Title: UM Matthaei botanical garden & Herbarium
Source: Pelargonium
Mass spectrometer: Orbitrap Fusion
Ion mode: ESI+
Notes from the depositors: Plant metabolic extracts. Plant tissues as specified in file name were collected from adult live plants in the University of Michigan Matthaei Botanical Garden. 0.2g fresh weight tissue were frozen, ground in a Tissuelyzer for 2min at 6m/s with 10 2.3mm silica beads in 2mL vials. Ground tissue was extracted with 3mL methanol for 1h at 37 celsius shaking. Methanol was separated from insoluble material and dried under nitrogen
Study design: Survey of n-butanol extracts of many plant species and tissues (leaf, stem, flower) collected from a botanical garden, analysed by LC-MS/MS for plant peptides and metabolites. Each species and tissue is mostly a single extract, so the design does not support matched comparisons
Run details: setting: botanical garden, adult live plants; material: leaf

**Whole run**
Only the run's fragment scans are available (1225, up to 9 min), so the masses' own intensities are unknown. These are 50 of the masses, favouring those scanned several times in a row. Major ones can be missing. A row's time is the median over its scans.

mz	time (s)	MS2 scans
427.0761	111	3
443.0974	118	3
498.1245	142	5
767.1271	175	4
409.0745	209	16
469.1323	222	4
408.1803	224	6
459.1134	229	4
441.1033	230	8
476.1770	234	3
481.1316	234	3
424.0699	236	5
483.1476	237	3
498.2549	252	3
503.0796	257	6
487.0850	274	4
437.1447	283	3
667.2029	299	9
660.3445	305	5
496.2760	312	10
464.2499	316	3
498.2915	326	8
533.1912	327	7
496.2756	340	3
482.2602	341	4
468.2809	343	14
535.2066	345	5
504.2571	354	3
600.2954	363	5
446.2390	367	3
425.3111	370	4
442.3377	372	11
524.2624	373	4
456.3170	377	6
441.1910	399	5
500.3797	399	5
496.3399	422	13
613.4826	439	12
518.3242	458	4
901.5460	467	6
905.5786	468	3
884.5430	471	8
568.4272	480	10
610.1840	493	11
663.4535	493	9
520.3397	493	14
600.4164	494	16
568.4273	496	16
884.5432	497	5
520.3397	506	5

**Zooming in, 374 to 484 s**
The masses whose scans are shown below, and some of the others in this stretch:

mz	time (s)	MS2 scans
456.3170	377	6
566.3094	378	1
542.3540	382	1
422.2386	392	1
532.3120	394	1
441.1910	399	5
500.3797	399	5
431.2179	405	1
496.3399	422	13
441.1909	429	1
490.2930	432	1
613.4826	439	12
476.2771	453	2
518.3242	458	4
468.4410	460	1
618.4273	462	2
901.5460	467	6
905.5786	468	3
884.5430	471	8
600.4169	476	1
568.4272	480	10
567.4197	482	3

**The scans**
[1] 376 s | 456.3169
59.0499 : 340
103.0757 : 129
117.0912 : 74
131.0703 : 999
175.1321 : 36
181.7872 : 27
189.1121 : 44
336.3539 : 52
C21H46NO9+; most likely C21H42O9 as [M+NH4]+. No structure assigned. (p = 0.99).
Ranked candidates for C21H42O9 [M+NH4]+:
- CC(O)COC(C)COC(C)COC(C)COC(C)COC(C)COC(C)C(=O)O (in silico) (0.15)
- CC(O)COC(C)COC(C)COC(C)COC(C)COC(C)COCCC(=O)O (0.05)
- other (0.80)
Peaks:
- m/z 59.0499 C3H7O+
- m/z 103.0757 C5H11O2+
- m/z 117.0912 C6H13O2+
- m/z 131.0703 C6H11O3+
- m/z 189.1121 C9H17O4+

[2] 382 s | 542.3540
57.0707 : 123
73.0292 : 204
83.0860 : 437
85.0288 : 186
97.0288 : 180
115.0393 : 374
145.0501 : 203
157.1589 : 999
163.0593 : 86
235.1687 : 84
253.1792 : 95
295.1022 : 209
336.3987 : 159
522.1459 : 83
Tentative composition C25H52NO11+. (p = 0.51).
Ranked candidates for C25H48O11 [M+NH4]+:
- CCCCCCCCCCCCCOC1OC(CO)C(OC2OC(CO)C(O)C(O)C2O)C(O)C1O (0.34)
- CCCCCCCCCCCC(C)OC1OC(CO)C(OC2OC(CO)C(O)C(O)C2O)C(O)C1O (0.04)
- other (0.62)
Peaks:
- m/z 57.0707 C4H9+
- m/z 73.0292 C3H5O2+
- m/z 83.0860 C6H11+
- m/z 85.0288 C4H5O2+
- m/z 97.0288 C5H5O2+
- m/z 115.0393 C5H7O3+
- m/z 145.0501 C6H9O4+
- m/z 157.1589 C10H21O+
- m/z 235.1687 C15H23O2+
- m/z 253.1792 C15H25O3+
- m/z 295.1022 C11H19O9+

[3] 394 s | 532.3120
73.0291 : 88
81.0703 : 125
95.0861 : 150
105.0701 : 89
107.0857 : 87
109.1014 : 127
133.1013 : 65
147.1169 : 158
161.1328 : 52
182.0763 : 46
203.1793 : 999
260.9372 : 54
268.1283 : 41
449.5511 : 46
C26H46NO10+; most likely C26H42O10 as [M+NH4]+. No structure assigned. (p = 0.92). Likely class: Prenol lipids.
Peaks:
- m/z 73.0291 C3H5O2+
- m/z 81.0703 C6H9+
- m/z 95.0861 C7H11+
- m/z 105.0701 C8H9+
- m/z 107.0857 C8H11+
- m/z 109.1014 C8H13+
- m/z 133.1013 C10H13+
- m/z 147.1169 C11H15+
- m/z 161.1328 C12H17+
- m/z 203.1793 C15H23+

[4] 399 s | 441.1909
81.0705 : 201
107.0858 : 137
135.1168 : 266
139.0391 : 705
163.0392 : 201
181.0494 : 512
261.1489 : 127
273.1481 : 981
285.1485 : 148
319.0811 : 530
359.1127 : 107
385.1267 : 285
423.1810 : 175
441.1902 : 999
Composition C25H29O7+; not identified further. (p = 0.93).
Peaks:
- m/z 81.0705 C6H9+
- m/z 107.0858 C8H11+
- m/z 135.1168 C10H15+
- m/z 139.0391 C7H7O3+
- m/z 163.0392 C9H7O3+
- m/z 181.0494 C9H9O4+
- m/z 261.1489 C16H21O3+
- m/z 273.1481 C17H21O3+
- m/z 285.1485 C18H21O3+
- m/z 319.0811 C16H15O7+
- m/z 359.1127 C19H19O7+ loss of C6H10
- m/z 423.1810 C25H27O6+ loss of H2O
- m/z 441.1902 precursor

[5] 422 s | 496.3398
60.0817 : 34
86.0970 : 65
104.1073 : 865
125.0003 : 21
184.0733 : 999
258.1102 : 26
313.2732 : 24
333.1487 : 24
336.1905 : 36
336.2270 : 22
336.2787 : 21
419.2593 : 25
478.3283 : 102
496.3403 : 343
lysophosphatidylcholine; LPC 16:0; C24H50NO7P; [M+H]+.
Peaks:
- m/z 86.0970 C5H12N+
- m/z 104.1073 C5H14NO+
- m/z 184.0733 C5H15NO4P+
- m/z 478.3283 C24H49NO6P+ loss of H2O
- m/z 496.3403 precursor

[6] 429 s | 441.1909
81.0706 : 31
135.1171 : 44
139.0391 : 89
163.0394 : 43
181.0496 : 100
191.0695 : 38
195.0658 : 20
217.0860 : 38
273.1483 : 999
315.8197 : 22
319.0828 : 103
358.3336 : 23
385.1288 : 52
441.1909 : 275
C25H29O7+; most likely C25H28O7 as [M+H]+. No structure assigned. (p = 0.75).
Peaks:
- m/z 135.1171 C10H15+
- m/z 139.0391 C7H7O3+
- m/z 163.0394 C9H7O3+
- m/z 181.0496 C9H9O4+
- m/z 273.1483 C17H21O3+
- m/z 319.0828 C16H15O7+
- m/z 385.1288 C21H21O7+ loss of C4H8
- m/z 441.1909 precursor

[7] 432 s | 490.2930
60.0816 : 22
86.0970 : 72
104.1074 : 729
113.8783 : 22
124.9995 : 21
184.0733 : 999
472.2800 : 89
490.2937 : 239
Fragments are those of a lysophosphatidylcholine. Mass fits LPC 16:3, C24H44NO7P, as [M+H]+. The chain is known only by its carbons and double bonds.
Peaks:
- m/z 86.0970 C5H12N+
- m/z 104.1074 C5H14NO+
- m/z 184.0733 C5H15NO4P+
- m/z 490.2937 precursor

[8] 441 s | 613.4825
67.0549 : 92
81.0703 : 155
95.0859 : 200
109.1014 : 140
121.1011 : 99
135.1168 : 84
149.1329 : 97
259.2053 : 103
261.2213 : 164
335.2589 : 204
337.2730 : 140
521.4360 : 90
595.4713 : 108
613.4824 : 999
Composition C39H65O5+; not identified further. (p = 1.00).
Peaks:
- m/z 67.0549 C5H7+
- m/z 81.0703 C6H9+
- m/z 95.0859 C7H11+
- m/z 109.1014 C8H13+
- m/z 121.1011 C9H13+
- m/z 135.1168 C10H15+
- m/z 149.1329 C11H17+
- m/z 259.2053 C18H27O+
- m/z 261.2213 C18H29O+
- m/z 335.2589 C21H35O3+
- m/z 337.2730 C21H37O3+
- m/z 521.4360 C36H57O2+ loss of C3H8O3
- m/z 595.4713 C39H63O4+ loss of H2O
- m/z 613.4824 precursor

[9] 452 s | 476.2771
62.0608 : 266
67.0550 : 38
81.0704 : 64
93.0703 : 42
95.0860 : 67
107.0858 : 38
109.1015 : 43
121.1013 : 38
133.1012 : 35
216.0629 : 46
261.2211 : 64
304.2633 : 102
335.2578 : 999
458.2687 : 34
LPE 18:3, C23H42NO7P, [M+H]+; lysophosphatidylethanolamine by its class-specific fragments.
Peaks:
- m/z 62.0608 C2H8NO+
- m/z 81.0704 C6H9+
- m/z 93.0703 C7H9+
- m/z 95.0860 C7H11+
- m/z 109.1015 C8H13+
- m/z 216.0629 C5H15NO6P+
- m/z 261.2211 C18H29O+
- m/z 304.2633 C20H34NO+
- m/z 335.2578 C21H35O3+

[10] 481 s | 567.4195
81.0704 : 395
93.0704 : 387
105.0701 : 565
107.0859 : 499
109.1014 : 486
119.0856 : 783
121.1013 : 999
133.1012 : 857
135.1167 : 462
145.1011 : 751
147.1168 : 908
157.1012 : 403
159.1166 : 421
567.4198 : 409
C40H55O2+; most likely C40H54O2 as [M+H]+. No structure assigned. (p = 0.84). Likely class: Prenol lipids.
Ranked candidates for C40H54O2 [M+H]+:
- Diatoxanthin, CC(C#CC1=C(C)CC(O)CC1(C)C)=CC=CC(C)=CC=CC=C(C)C=CC=C(C)C=CC1=C(C)CC(O)CC1(C)C (0.11)
- other (0.89)
Peaks:
- m/z 81.0704 C6H9+
- m/z 93.0704 C7H9+
- m/z 105.0701 C8H9+
- m/z 107.0859 C8H11+
- m/z 109.1014 C8H13+
- m/z 119.0856 C9H11+
- m/z 121.1013 C9H13+
- m/z 133.1012 C10H13+
- m/z 135.1167 C10H15+
- m/z 145.1011 C11H13+
- m/z 147.1168 C11H15+
- m/z 157.1012 C12H13+
- m/z 159.1166 C12H15+
- m/z 567.4198 precursor

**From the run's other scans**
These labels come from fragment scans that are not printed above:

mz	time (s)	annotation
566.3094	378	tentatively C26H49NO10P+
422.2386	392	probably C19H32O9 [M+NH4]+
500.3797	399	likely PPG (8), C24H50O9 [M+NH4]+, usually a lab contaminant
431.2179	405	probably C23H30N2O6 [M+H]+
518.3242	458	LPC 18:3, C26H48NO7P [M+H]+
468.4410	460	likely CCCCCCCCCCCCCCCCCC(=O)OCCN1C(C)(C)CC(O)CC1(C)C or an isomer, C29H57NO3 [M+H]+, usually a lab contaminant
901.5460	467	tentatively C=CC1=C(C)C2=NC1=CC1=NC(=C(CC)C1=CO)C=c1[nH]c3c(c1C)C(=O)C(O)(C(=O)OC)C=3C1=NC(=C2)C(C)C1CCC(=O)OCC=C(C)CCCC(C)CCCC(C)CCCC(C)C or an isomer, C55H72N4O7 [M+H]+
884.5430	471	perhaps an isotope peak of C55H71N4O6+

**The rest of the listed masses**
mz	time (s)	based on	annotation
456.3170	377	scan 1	probably C21H42O9 [M+NH4]+
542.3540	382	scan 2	tentatively C25H52NO11+
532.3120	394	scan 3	probably C26H42O10 [M+NH4]+
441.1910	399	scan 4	C25H29O7+
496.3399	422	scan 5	LPC 16:0, C24H50NO7P [M+H]+
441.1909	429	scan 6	probably C25H28O7 [M+H]+
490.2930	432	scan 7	LPC 16:3, C24H44NO7P [M+H]+
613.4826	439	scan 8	C39H65O5+
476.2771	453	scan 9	LPE 18:3, C23H42NO7P [M+H]+
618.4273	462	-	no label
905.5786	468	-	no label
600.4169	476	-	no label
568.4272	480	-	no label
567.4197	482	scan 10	probably C40H54O2 [M+H]+